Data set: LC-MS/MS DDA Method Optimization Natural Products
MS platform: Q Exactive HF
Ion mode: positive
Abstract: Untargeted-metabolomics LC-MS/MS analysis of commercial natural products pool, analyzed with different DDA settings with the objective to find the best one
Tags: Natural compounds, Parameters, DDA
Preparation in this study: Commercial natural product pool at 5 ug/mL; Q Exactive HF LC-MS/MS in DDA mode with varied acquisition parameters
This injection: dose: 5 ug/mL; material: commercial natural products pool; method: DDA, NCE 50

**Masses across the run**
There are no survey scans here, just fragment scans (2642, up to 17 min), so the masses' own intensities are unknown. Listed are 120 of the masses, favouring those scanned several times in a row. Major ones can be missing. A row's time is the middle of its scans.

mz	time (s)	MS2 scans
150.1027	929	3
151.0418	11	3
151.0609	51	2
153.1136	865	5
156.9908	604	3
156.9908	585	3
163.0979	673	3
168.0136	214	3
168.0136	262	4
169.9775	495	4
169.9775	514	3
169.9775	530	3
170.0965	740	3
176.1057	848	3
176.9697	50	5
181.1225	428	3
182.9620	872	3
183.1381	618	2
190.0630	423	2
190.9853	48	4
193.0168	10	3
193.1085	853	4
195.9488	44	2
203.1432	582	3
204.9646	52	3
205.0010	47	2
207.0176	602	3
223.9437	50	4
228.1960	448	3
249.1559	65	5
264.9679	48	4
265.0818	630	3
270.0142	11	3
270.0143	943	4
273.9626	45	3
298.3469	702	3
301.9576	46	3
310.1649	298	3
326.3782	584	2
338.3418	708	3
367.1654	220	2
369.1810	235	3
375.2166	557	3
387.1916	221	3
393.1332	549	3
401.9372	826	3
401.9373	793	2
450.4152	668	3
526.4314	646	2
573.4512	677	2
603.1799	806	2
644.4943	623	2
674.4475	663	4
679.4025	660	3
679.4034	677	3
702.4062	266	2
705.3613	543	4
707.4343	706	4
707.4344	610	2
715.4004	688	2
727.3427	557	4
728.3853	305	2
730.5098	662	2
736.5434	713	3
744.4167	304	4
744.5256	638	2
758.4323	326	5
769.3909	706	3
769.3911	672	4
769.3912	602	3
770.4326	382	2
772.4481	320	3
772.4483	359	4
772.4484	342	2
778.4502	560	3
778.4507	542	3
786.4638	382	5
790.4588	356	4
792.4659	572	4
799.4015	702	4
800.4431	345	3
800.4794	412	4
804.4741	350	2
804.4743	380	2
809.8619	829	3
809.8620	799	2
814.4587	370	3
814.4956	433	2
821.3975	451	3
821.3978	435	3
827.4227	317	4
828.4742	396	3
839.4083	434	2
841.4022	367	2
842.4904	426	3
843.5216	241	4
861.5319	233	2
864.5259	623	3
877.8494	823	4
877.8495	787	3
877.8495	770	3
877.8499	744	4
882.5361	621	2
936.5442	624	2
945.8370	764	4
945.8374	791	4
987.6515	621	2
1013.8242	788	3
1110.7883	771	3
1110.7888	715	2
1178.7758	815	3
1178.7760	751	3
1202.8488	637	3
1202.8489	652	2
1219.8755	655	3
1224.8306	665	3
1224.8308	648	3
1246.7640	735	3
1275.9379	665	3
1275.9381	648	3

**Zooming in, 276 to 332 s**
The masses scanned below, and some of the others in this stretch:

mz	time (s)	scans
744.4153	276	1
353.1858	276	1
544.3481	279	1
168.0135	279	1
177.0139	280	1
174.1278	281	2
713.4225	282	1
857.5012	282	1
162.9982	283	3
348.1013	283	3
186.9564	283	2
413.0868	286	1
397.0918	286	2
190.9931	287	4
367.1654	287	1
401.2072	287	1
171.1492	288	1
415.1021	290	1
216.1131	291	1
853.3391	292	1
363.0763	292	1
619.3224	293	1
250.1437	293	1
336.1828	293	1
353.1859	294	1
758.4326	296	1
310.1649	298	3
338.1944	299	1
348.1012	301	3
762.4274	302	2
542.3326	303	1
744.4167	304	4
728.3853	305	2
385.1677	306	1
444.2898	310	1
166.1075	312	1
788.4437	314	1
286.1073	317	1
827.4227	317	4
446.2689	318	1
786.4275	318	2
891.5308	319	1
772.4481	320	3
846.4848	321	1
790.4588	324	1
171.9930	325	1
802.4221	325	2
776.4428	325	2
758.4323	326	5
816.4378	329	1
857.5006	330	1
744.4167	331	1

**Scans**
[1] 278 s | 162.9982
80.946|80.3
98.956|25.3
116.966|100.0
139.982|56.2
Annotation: Reads as inorganic or metal-containing ion. (p = 0.80)

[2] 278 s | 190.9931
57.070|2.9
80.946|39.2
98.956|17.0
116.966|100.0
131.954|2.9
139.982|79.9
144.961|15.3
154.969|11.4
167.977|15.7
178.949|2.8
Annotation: Reads as inorganic or metal-containing ion. (p = 0.80)

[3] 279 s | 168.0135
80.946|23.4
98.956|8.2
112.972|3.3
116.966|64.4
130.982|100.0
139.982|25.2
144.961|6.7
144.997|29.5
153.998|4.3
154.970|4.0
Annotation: Reads as inorganic or metal-containing ion. (p = 0.80)

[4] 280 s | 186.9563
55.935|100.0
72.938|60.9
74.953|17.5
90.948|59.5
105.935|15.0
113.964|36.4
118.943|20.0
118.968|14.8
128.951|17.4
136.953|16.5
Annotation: Reads as inorganic or metal-containing ion. (p = 0.80)

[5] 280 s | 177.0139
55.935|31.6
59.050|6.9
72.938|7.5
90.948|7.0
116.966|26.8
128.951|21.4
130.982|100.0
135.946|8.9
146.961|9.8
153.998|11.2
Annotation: Reads as inorganic or metal-containing ion. (p = 0.80)

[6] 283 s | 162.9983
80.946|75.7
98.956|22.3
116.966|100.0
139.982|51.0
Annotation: Reads as inorganic or metal-containing ion. (p = 0.80)

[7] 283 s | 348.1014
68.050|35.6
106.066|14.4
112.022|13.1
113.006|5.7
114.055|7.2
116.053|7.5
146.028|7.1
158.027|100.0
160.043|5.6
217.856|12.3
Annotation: C16H18N3O4S+; most likely C16H17N3O4S as [M+H]+. No structure assigned. (p = 0.96). Likely class: Lactams.
Peak formulas, by exact mass: m/z 68.050 C4H6N+; m/z 106.066 C7H8N+; m/z 112.022 C5H6NS+; m/z 113.006 C5H5OS+; m/z 114.055 C5H8NO2+; m/z 116.053 C5H10NS+; m/z 146.028 C5H8NO2S+; m/z 158.027 C6H8NO2S+ loss of C10H10N2O2; m/z 160.043 C6H10NO2S+ loss of C10H8N2O2

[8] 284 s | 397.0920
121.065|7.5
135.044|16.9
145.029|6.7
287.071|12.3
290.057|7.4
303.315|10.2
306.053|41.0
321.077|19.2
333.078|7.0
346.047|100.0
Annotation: C21H17O8+; most likely C21H16O8 as [M+H]+. No structure assigned. (p = 0.97).
Structure candidates, most likely first: COc1cccc2c1C(=O)c1c(O)c3c(c(O)c1C2=O)C=C(C(=O)CO)CC3O as [M+H]+, p=0.09; Adriamycinone, COc1cccc2c1C(=O)c1c(O)c3c(c(O)c1C2=O)CC(O)(C(=O)CO)CC3O as [M+H-H2O]+, p=0.05; COc1cccc2c1C(=O)c1c(O)c3c(c(O)c1C2=O)CC1(CC3O)OCC1=O as [M+H]+, p=0.05; COc1cccc2c1C(=O)c1c(cc3c(c1O)C(O)=CC(O)(C(=O)CO)C3)C2=O as [M+H]+, p=0.04; not listed, p=0.77
Peak formulas, by exact mass: m/z 121.065 C8H9O+; m/z 135.044 C8H7O2+; m/z 145.029 C9H5O2+; m/z 287.071 C19H11O3+ loss of C2H6O5; m/z 306.053 C18H10O5+•; m/z 321.077 C19H13O5+ loss of C2H4O3; m/z 333.078 C20H13O5+ loss of CH2O2 + H2O

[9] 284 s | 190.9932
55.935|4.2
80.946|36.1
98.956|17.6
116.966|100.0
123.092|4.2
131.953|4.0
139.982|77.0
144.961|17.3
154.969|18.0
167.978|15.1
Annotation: Reads as inorganic or metal-containing ion. (p = 0.80)

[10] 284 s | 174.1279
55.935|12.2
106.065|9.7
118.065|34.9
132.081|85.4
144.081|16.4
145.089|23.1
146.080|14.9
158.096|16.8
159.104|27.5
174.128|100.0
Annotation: [M+H]+ of C12H15N, probably 2,2,4-Trimethyl-1,2-dihydroquinoline, CC1=CC(C)(C)Nc2ccccc21. (p = 0.88).
Structure candidates for C12H15N [M+H]+, most likely first: 2,2,4-Trimethyl-1,2-dihydroquinoline, CC1=CC(C)(C)Nc2ccccc21, p=0.88; not listed, p=0.12
Peak formulas, by exact mass: m/z 106.065 C7H8N+ loss of C5H8; m/z 118.065 C8H8N+ loss of C4H8; m/z 132.081 C9H10N+ loss of C3H6; m/z 144.081 C10H10N+ loss of C2H6; m/z 145.089 C10H11N+•; m/z 158.096 C11H12N+ loss of CH4; m/z 159.104 C11H13N+•; m/z 174.128 C12H16N+ precursor

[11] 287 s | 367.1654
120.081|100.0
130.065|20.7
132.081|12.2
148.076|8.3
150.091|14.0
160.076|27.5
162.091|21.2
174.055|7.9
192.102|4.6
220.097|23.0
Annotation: Ion formula C21H23N2O4+; adduct and structure open. (p = 0.99).
Peak formulas, by exact mass: m/z 120.081 C8H10N+; m/z 130.065 C9H8N+; m/z 132.081 C9H10N+; m/z 148.076 C9H10NO+; m/z 150.091 C9H12NO+; m/z 160.076 C10H10NO+; m/z 162.091 C10H12NO+; m/z 174.055 C10H8NO2+ loss of C11H15NO2; m/z 192.102 C11H14NO2+ loss of C10H9NO2; m/z 220.097 C12H14NO3+ loss of C9H9NO

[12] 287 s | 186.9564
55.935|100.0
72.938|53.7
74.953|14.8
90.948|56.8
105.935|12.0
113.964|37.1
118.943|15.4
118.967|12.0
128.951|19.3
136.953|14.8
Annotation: Reads as inorganic or metal-containing ion. (p = 0.80)

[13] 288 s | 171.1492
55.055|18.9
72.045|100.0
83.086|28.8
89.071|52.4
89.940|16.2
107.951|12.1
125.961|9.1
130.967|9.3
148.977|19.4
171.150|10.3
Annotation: C9H19N2O+; most likely C9H18N2O as [M+H]+. No structure assigned. (p = 0.87).
Structure candidates for C9H18N2O [M+H]+, most likely first: 3-Cyclohexyl-1,1-dimethylurea, CN(C)C(=O)NC1CCCCC1, p=0.49; not listed, p=0.51
Peak formulas, by exact mass: m/z 55.055 C4H7+ loss of C5H12N2O; m/z 72.045 C3H6NO+ loss of C6H13N; m/z 83.086 C6H11+ loss of C3H8N2O; m/z 89.071 C3H9N2O+ loss of C6H10; m/z 171.150 C9H19N2O+ precursor

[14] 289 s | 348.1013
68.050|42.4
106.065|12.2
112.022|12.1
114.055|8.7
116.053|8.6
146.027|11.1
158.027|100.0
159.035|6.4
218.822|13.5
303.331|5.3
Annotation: C16H18N3O4S+; most likely C16H17N3O4S as [M+H]+. No structure assigned. (p = 0.96). Likely class: Lactams.
Peak formulas, by exact mass: m/z 68.050 C4H6N+; m/z 106.065 C7H8N+; m/z 112.022 C5H6NS+; m/z 114.055 C5H8NO2+; m/z 116.053 C5H10NS+; m/z 146.027 C5H8NO2S+; m/z 158.027 C6H8NO2S+ loss of C10H10N2O2

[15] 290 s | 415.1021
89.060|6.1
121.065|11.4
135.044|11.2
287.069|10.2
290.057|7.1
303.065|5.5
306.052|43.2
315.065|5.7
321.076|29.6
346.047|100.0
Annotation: [M+H]+ of C21H18O9; best candidate, uncertain: Adriamycinone, COc1cccc2c1C(=O)c1c(O)c3c(c(O)c1C2=O)CC(O)(C(=O)CO)CC3O. (p = 0.56).
Structure candidates for C21H18O9 [M+H]+, most likely first: Adriamycinone, COc1cccc2c1C(=O)c1c(O)c3c(c(O)c1C2=O)CC(O)(C(=O)CO)CC3O, p=0.56; not listed, p=0.44
Peak formulas, by exact mass: m/z 89.060 C4H9O2+; m/z 121.065 C8H9O+; m/z 135.044 C8H7O2+; m/z 303.065 C19H11O4+; m/z 306.052 C18H10O5+•; m/z 315.065 C20H11O4+; m/z 321.076 C19H13O5+ loss of C2H6O4

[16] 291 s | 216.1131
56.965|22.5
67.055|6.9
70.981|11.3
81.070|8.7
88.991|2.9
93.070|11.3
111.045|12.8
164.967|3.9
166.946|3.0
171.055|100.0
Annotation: C12H14N3O+; most likely C12H13N3O as [M+H]+. No structure assigned. (p = 0.74).
Peak formulas, by exact mass: m/z 67.055 C5H7+ loss of C7H7N3O; m/z 81.070 C6H9+ loss of C6H5N3O; m/z 93.070 C7H9+ loss of C5H5N3O; m/z 171.055 C10H7N2O+ loss of C2H7N

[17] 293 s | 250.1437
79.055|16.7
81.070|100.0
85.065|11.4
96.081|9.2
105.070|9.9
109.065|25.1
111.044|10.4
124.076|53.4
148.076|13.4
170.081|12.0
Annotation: Ion formula C14H20NO3+; adduct and structure open. (p = 1.00).
Peak formulas, by exact mass: m/z 79.055 C6H7+ loss of C8H13NO3; m/z 81.070 C6H9+ loss of C8H11NO3; m/z 85.065 C5H9O+ loss of C9H11NO2; m/z 96.081 C6H10N+ loss of C8H10O3; m/z 105.070 C8H9+ loss of C6H11NO3; m/z 109.065 C7H9O+ loss of C7H11NO2; m/z 111.044 C6H7O2+ loss of C8H13NO; m/z 124.076 C7H10NO+ loss of C7H10O2; m/z 148.076 C9H10NO+ loss of C5H10O2; m/z 170.081 C8H12NO3+ loss of C6H8

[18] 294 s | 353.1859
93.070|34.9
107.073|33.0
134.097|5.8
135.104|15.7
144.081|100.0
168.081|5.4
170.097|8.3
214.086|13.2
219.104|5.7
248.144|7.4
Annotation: Ion formula C21H25N2O3+; adduct and structure open. (p = 1.00).
Peak formulas, by exact mass: m/z 93.070 C7H9+; m/z 107.073 C7H9N+•; m/z 134.097 C9H12N+; m/z 135.104 C9H13N+•; m/z 144.081 C10H10N+; m/z 168.081 C12H10N+ loss of C9H15NO3; m/z 170.097 C12H12N+ loss of C9H13NO3; m/z 214.086 C13H12NO2+ loss of C8H13NO; m/z 248.144 C18H18N+ loss of C3H7NO3

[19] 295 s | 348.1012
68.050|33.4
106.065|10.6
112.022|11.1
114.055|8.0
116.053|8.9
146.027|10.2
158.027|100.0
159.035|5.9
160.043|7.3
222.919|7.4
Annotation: C16H18N3O4S+; most likely C16H17N3O4S as [M+H]+. No structure assigned. (p = 0.98).
Peak formulas, by exact mass: m/z 68.050 C4H6N+; m/z 106.065 C7H8N+; m/z 112.022 C5H6NS+; m/z 114.055 C5H8NO2+; m/z 116.053 C5H10NS+; m/z 146.027 C5H8NO2S+; m/z 158.027 C6H8NO2S+ loss of C10H10N2O2; m/z 160.043 C6H10NO2S+ loss of C10H8N2O2

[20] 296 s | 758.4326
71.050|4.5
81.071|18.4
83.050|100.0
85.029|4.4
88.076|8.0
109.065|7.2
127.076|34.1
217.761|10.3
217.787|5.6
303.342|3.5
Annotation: Ion formula C38H64NO14+; adduct and structure open. (p = 1.00).
Peak formulas, by exact mass: m/z 71.050 C4H7O+; m/z 81.071 C6H9+; m/z 83.050 C5H7O+; m/z 85.029 C4H5O2+; m/z 88.076 C4H10NO+; m/z 109.065 C7H9O+; m/z 127.076 C7H11O2+

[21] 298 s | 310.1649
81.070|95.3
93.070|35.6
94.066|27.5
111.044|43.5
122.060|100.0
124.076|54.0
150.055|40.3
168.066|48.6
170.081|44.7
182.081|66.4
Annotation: Ion formula C16H24NO5+; adduct and structure open. (p = 1.00). Likely class: Carboxylic acids and derivatives.
Peak formulas, by exact mass: m/z 81.070 C6H9+; m/z 93.070 C7H9+; m/z 94.066 C6H8N+; m/z 111.044 C6H7O2+ loss of C10H17NO3; m/z 122.060 C7H8NO+ loss of C9H16O4; m/z 124.076 C7H10NO+ loss of C9H14O4; m/z 150.055 C8H8NO2+ loss of C8H16O3; m/z 168.066 C8H10NO3+ loss of C8H14O2; m/z 170.081 C8H12NO3+ loss of C8H12O2; m/z 182.081 C9H12NO3+ loss of C7H12O2

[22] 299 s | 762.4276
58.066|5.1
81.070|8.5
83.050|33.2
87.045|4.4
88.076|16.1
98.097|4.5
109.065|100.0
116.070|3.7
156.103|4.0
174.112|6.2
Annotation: C37H64NO15+; most likely C37H63NO15 as [M+H]+. No structure assigned. (p = 0.95).
Structure candidates for C37H63NO15 [M+H]+, most likely first: COC(C(O)CC(=O)O)C(OC1OC(C)C(OC2CC(C)(O)C(OC(C)=O)C(C)O2)C(N(C)C)C1O)C(CC=O)CC(C)C(O)C=CC=CCC(C)O (in silico), p=0.12; COC1C(O)CC(=O)OC(C)CC2OC2CCC(O)C(C)CC(CC=O)C1OC1OC(C)C(OC2CC(C)(O)C(OC(C)=O)C(C)O2)C(N(C)C)C1O (in silico), p=0.04; not listed, p=0.84
Peak formulas, by exact mass: m/z 58.066 C3H8N+; m/z 81.070 C6H9+; m/z 83.050 C5H7O+; m/z 87.045 C4H7O2+; m/z 88.076 C4H10NO+; m/z 98.097 C6H12N+; m/z 109.065 C7H9O+; m/z 174.112 C8H16NO3+

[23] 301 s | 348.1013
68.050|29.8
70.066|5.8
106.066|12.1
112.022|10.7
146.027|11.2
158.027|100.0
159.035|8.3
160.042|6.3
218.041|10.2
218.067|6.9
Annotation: C16H18N3O4S+; most likely C16H17N3O4S as [M+H]+. No structure assigned. (p = 0.96).
Peak formulas, by exact mass: m/z 68.050 C4H6N+; m/z 70.066 C4H8N+; m/z 106.066 C7H8N+; m/z 112.022 C5H6NS+; m/z 146.027 C5H8NO2S+; m/z 158.027 C6H8NO2S+ loss of C10H10N2O2; m/z 160.042 C6H10NO2S+ loss of C10H8N2O2; m/z 218.041 C12H10O2S+•

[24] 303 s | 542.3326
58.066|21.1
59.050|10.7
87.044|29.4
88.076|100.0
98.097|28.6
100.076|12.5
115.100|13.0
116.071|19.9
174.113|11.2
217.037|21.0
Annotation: C28H48NO9+; most likely C28H47NO9 as [M+H]+. No structure assigned. (p = 0.91).
Structure candidates for C28H47NO9 [M+H]+, most likely first: CC1CC(C)C(OC2OC(C)C(O)C(N(C)C)C2O)C(C)C(=O)C(C)C(=O)OC(C(C)O)C(C)C=CC1=O (in silico), p=0.06; CCC1CC(C)C(=O)C=CC=CCC(C)OC(=O)CC(O)C(OC)C1OC1OC(C)C(O)C(N(C)C)C1O (in silico), p=0.04; not listed, p=0.90
Peak formulas, by exact mass: m/z 58.066 C3H8N+; m/z 59.050 C3H7O+; m/z 87.044 C4H7O2+; m/z 88.076 C4H10NO+; m/z 98.097 C6H12N+; m/z 100.076 C5H10NO+; m/z 116.071 C5H10NO2+; m/z 174.113 C8H16NO3+; m/z 217.037 C11H7NO4+•

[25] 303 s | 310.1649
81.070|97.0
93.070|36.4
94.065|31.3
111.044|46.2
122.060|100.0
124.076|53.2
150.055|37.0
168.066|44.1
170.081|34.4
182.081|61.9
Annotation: Ion formula C16H24NO5+; adduct and structure open. (p = 1.00).
Peak formulas, by exact mass: m/z 81.070 C6H9+; m/z 93.070 C7H9+; m/z 94.065 C6H8N+; m/z 111.044 C6H7O2+ loss of C10H17NO3; m/z 122.060 C7H8NO+ loss of C9H16O4; m/z 124.076 C7H10NO+ loss of C9H14O4; m/z 150.055 C8H8NO2+ loss of C8H16O3; m/z 168.066 C8H10NO3+ loss of C8H14O2; m/z 170.081 C8H12NO3+ loss of C8H12O2; m/z 182.081 C9H12NO3+ loss of C7H12O2

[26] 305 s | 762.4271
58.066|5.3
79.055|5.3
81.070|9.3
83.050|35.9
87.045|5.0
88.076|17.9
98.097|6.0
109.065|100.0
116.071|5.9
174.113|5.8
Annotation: Ion formula C37H64NO15+; adduct and structure open. (p = 0.99).
Peak formulas, by exact mass: m/z 58.066 C3H8N+; m/z 79.055 C6H7+; m/z 81.070 C6H9+; m/z 83.050 C5H7O+; m/z 87.045 C4H7O2+; m/z 88.076 C4H10NO+; m/z 98.097 C6H12N+; m/z 109.065 C7H9O+; m/z 116.071 C5H10NO2+; m/z 174.113 C8H16NO3+

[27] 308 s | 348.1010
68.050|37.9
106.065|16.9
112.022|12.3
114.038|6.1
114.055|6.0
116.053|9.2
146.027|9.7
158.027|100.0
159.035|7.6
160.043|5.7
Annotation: C16H18N3O4S+; most likely C16H17N3O4S as [M+H]+. No structure assigned. (p = 0.96).
Peak formulas, by exact mass: m/z 68.050 C4H6N+; m/z 106.065 C7H8N+; m/z 112.022 C5H6NS+; m/z 114.038 C5H8NS+; m/z 114.055 C5H8NO2+; m/z 116.053 C5H10NS+; m/z 146.027 C5H8NO2S+; m/z 158.027 C6H8NO2S+ loss of C10H10N2O2; m/z 160.043 C6H10NO2S+ loss of C10H8N2O2

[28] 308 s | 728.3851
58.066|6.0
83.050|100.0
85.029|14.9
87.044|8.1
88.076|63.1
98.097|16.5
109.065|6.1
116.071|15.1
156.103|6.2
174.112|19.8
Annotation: C36H58NO14+; most likely C36H57NO14 as [M+H]+. No structure assigned. (p = 0.91).
Peak formulas, by exact mass: m/z 58.066 C3H8N+; m/z 83.050 C5H7O+; m/z 85.029 C4H5O2+; m/z 87.044 C4H7O2+; m/z 88.076 C4H10NO+; m/z 98.097 C6H12N+; m/z 109.065 C7H9O+; m/z 116.071 C5H10NO2+; m/z 156.103 C8H14NO2+; m/z 174.112 C8H16NO3+

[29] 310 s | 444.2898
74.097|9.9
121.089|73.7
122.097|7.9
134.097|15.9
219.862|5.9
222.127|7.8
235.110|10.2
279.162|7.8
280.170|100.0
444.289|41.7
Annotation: Best formula C30H37NO2 as [M+H]+; not identified further.
Peak formulas, by exact mass: m/z 74.097 C4H12N+; m/z 121.089 C8H11N+•; m/z 122.097 C8H12N+; m/z 134.097 C9H12N+; m/z 280.170 C19H22NO+ loss of C11H16O; m/z 444.289 C30H38NO2+ precursor

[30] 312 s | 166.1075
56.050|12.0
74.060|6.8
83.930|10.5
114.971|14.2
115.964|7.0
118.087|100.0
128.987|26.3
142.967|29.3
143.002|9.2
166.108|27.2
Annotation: Ion formula C6H16NO4+; adduct and structure open. (p = 0.93).
Structure candidates for C6H15NO4 [M+H]+, most likely first: 2-hydroxy-N,N-bis(2-hydroxyethyl)ethanamine oxide, [O-][N+](CCO)(CCO)CCO, p=0.48; not listed, p=0.52
Peak formulas, by exact mass: m/z 56.050 C3H6N+; m/z 74.060 C3H8NO+ loss of C3H8O3; m/z 118.087 C5H12NO2+ loss of CH4O2; m/z 166.108 C6H16NO4+ precursor

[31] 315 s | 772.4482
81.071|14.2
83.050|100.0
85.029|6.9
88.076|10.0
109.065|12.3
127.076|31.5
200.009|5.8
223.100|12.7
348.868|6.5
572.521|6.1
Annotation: C39H66NO14+; most likely C39H65NO14 as [M+H]+. No structure assigned. (p = 0.92).
Structure candidates for C39H65NO14 [M+H]+, most likely first: Leucomycin A5, CCCC(=O)OC1C(C)OC(OC2C(C)OC(OC3C(CC=O)CC(C)C(O)C=CC=CCC(C)OC(=O)CC(O)C3OC)C(O)C2N(C)C)CC1(C)O, p=0.27; CCCC(=O)OC1(C)CC(OC2C(C)OC(OC3C(CC=O)CC(C)C(O)C=CC=CCC(C)OC(=O)CC(O)C3OC)C(O)C2N(C)C)OC(C)C1O, p=0.12; CCC(=O)OC1CC(=O)OC(C)CC=CC=CC(O)C(C)CC(CC=O)C(OC2OC(C)C(OC3CC(C)(OC)C(O)C(C)O3)C(N(C)C)C2O)C1OC, p=0.04; not listed, p=0.57
Peak formulas, by exact mass: m/z 81.071 C6H9+; m/z 83.050 C5H7O+; m/z 85.029 C4H5O2+; m/z 88.076 C4H10NO+; m/z 109.065 C7H9O+; m/z 127.076 C7H11O2+; m/z 223.100 C15H13NO+•

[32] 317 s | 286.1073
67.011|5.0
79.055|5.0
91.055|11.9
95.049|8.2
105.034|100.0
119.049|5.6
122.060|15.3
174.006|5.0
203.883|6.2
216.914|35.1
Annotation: [M+H]+ of C16H15NO4; probably N-Benzoyl-(2R,3S)-3-phenylisoserine, O=C(NC(c1ccccc1)C(O)C(=O)O)c1ccccc1 or a near isomer. (p = 0.90). Likely class: Benzene and substituted derivatives.
Structure candidates for C16H15NO4 [M+H]+, most likely first: N-Benzoyl-(2R,3S)-3-phenylisoserine, O=C(NC(c1ccccc1)C(O)C(=O)O)c1ccccc1, p=0.44; not listed, p=0.56
Peak formulas, by exact mass: m/z 79.055 C6H7+; m/z 91.055 C7H7+ loss of C9H9NO4; m/z 95.049 C6H7O+ loss of C10H9NO3; m/z 105.034 C7H5O+ loss of C9H11NO3; m/z 119.049 C8H7O+ loss of C8H9NO3; m/z 122.060 C7H8NO+ loss of C9H8O3

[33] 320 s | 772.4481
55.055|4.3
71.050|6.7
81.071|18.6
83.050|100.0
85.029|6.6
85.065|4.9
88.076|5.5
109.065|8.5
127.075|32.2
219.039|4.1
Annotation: Ion formula C39H66NO14+; adduct and structure open. (p = 1.00).
Peak formulas, by exact mass: m/z 55.055 C4H7+; m/z 71.050 C4H7O+; m/z 81.071 C6H9+; m/z 83.050 C5H7O+; m/z 85.029 C4H5O2+; m/z 85.065 C5H9O+; m/z 88.076 C4H10NO+; m/z 109.065 C7H9O+; m/z 127.075 C7H11O2+

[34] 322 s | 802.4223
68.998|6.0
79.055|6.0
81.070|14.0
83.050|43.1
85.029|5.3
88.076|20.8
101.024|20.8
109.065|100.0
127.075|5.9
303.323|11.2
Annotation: Ion formula C39H64NO16+; adduct and structure open. (p = 0.99).
Peak formulas, by exact mass: m/z 68.998 C3HO2+; m/z 79.055 C6H7+; m/z 81.070 C6H9+; m/z 83.050 C5H7O+; m/z 85.029 C4H5O2+; m/z 88.076 C4H10NO+; m/z 101.024 C4H5O3+; m/z 109.065 C7H9O+; m/z 127.075 C7H11O2+

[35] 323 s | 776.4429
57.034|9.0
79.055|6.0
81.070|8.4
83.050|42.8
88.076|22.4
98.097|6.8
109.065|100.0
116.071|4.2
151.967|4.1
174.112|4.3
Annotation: C38H66NO15+; most likely C38H65NO15 as [M+H]+. No structure assigned. (p = 0.94).
Peak formulas, by exact mass: m/z 57.034 C3H5O+; m/z 79.055 C6H7+; m/z 81.070 C6H9+; m/z 83.050 C5H7O+; m/z 88.076 C4H10NO+; m/z 98.097 C6H12N+; m/z 109.065 C7H9O+; m/z 116.071 C5H10NO2+; m/z 174.112 C8H16NO3+

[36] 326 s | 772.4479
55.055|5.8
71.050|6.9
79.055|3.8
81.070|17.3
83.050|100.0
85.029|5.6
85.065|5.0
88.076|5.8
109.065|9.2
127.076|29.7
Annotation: Ion formula C39H66NO14+; adduct and structure open. (p = 1.00).
Peak formulas, by exact mass: m/z 55.055 C4H7+; m/z 71.050 C4H7O+; m/z 81.070 C6H9+; m/z 83.050 C5H7O+; m/z 85.029 C4H5O2+; m/z 85.065 C5H9O+; m/z 88.076 C4H10NO+; m/z 109.065 C7H9O+; m/z 127.076 C7H11O2+

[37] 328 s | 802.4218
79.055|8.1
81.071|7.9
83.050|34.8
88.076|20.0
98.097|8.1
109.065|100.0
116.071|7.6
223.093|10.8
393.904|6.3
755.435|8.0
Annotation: C39H64NO16+; most likely C39H63NO16 as [M+H]+. No structure assigned. (p = 0.94).
Structure candidates for C39H63NO16 [M+H]+, most likely first: Maridomycin VI, COC1C(OC(C)=O)CC(=O)OC(C)CC2OC2C=CC(O)C(C)CC(CC=O)C1OC1OC(C)C(OC2CC(C)(O)C(OC(C)=O)C(C)O2)C(N(C)C)C1O, p=0.14; COC1C(OC(C)=O)CC(=O)OC(C)CC(O)CC=CC(=O)C(C)CC(CC=O)C1OC1OC(C)C(OC2CC(C)(O)C(OC(C)=O)C(C)O2)C(N(C)C)C1O, p=0.04; COC1C(O)CC(=O)OC(C)CC=CC=CC(O)C(C)CC(CC=O)C1OC1OC(C)C(OC2CC(C)(O)C(OC(=O)CCC(=O)O)C(C)O2)C(N(C)C)C1O (in silico), p=0.03; not listed, p=0.79
Peak formulas, by exact mass: m/z 79.055 C6H7+; m/z 81.071 C6H9+; m/z 83.050 C5H7O+; m/z 88.076 C4H10NO+; m/z 98.097 C6H12N+; m/z 109.065 C7H9O+; m/z 116.071 C5H10NO2+

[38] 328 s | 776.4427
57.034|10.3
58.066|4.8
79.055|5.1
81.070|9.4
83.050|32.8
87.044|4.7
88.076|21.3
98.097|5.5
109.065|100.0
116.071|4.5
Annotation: Ion formula C38H66NO15+; adduct and structure open. (p = 0.99).
Peak formulas, by exact mass: m/z 57.034 C3H5O+; m/z 58.066 C3H8N+; m/z 79.055 C6H7+; m/z 81.070 C6H9+; m/z 83.050 C5H7O+; m/z 87.044 C4H7O2+; m/z 88.076 C4H10NO+; m/z 98.097 C6H12N+; m/z 109.065 C7H9O+; m/z 116.071 C5H10NO2+

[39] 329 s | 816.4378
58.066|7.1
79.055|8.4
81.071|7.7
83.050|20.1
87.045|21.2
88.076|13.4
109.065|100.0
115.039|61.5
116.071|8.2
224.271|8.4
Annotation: C40H66NO16+; most likely C40H65NO16 as [M+H]+. No structure assigned. (p = 0.96).
Peak formulas, by exact mass: m/z 58.066 C3H8N+; m/z 79.055 C6H7+; m/z 81.071 C6H9+; m/z 83.050 C5H7O+; m/z 87.045 C4H7O2+; m/z 88.076 C4H10NO+; m/z 109.065 C7H9O+; m/z 115.039 C5H7O3+; m/z 116.071 C5H10NO2+

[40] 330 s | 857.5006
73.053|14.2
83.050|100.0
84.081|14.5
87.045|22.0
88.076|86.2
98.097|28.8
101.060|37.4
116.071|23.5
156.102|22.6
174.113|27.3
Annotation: C43H73N2O15+; most likely C43H72N2O15 as [M+H]+. No structure assigned. (p = 0.93).
Peak formulas, by exact mass: m/z 83.050 C5H7O+; m/z 84.081 C5H10N+; m/z 87.045 C4H7O2+; m/z 88.076 C4H10NO+; m/z 98.097 C6H12N+; m/z 101.060 C5H9O2+; m/z 116.071 C5H10NO2+; m/z 156.102 C8H14NO2+; m/z 174.113 C8H16NO3+

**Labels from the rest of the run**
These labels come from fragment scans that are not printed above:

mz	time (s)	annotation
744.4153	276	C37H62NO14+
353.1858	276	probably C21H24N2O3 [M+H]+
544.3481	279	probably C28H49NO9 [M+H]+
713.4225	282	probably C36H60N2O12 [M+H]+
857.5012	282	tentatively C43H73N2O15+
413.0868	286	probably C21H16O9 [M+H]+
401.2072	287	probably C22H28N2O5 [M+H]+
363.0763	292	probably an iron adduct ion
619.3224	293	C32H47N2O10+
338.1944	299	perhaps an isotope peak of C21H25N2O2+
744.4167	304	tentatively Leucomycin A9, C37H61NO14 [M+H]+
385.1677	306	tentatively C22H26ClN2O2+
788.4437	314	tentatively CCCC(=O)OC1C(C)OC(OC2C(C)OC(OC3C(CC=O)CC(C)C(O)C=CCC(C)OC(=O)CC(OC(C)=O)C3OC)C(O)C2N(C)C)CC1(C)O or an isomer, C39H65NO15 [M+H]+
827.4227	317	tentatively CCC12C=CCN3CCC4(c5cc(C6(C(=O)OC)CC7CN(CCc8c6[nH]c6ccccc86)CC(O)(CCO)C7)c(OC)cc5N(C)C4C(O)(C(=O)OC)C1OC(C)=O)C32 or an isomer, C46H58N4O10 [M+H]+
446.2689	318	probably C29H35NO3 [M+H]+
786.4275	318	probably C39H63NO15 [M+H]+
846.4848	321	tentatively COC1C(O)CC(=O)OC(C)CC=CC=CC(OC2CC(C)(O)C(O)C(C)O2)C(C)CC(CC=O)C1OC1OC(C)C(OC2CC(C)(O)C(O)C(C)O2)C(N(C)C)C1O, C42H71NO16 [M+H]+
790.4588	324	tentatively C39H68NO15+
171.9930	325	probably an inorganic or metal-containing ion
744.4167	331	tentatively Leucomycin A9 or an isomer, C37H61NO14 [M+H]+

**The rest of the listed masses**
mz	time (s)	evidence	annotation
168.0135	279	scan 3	probably an inorganic or metal-containing ion
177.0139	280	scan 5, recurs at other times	probably an inorganic or metal-containing ion (perhaps background, or a peak's tail)
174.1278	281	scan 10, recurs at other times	likely 2,2,4-Trimethyl-1,2-dihydroquinoline, C12H15N [M+H]+, usually a lab contaminant (perhaps background, or a peak's tail)
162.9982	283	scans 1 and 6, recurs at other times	probably an inorganic or metal-containing ion (perhaps background, or a peak's tail)
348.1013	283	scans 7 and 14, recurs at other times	probably C16H17N3O4S [M+H]+ (perhaps background, or a peak's tail)
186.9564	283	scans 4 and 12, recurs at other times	probably an inorganic or metal-containing ion (perhaps background, or a peak's tail)
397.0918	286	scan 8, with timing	probably [M+H-H2O]+ of the molecule that gives 415.1021 (tentatively Adriamycinone)
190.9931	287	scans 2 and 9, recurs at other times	probably an inorganic or metal-containing ion (perhaps background, or a peak's tail)
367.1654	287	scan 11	C21H23N2O4+
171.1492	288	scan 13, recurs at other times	probably C9H18N2O [M+H]+ (perhaps background, or a peak's tail)
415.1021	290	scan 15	tentatively Adriamycinone, C21H18O9 [M+H]+
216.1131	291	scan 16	probably C12H13N3O [M+H]+
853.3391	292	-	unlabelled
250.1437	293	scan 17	C14H20NO3+
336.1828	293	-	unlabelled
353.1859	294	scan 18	C21H25N2O3+
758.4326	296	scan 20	C38H64NO14+
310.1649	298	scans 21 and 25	C16H24NO5+
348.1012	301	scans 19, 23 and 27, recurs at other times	probably C16H17N3O4S [M+H]+ (perhaps background, or a peak's tail)
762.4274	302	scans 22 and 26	probably C37H63NO15 [M+H]+
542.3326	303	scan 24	probably C28H47NO9 [M+H]+
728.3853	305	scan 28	probably C36H57NO14 [M+H]+
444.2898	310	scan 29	probably C30H37NO2 [M+H]+
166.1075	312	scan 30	C6H16NO4+
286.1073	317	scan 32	likely N-Benzoyl-(2R,3S)-3-phenylisoserine or an isomer, C16H15NO4 [M+H]+
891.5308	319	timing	probably [2M+H]+ of the molecule that gives 446.2689 (C29H35NO3)
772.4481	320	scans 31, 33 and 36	probably C39H65NO14 [M+H]+
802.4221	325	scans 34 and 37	probably C39H63NO16 [M+H]+
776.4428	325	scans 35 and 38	probably C38H65NO15 [M+H]+
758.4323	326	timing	probably [M+H-H2O]+ of the molecule that gives 776.4428 (C38H65NO15)
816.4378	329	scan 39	probably C40H65NO16 [M+H]+
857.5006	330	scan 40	probably C43H72N2O15 [M+H]+

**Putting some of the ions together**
- At 290 s, 2 masses probably come from one molecule, tentatively Adriamycinone (C21H18O9): 415.1021 [M+H]+ and 397.0918 [M+H-H2O]+.
- At 318 s, 2 masses probably come from one molecule, C29H35NO3: 446.2689 [M+H]+ and 891.5308 [2M+H]+.
- At 325 s, 2 masses probably come from one molecule, C38H65NO15: 776.4428 [M+H]+ and 758.4323 [M+H-H2O]+.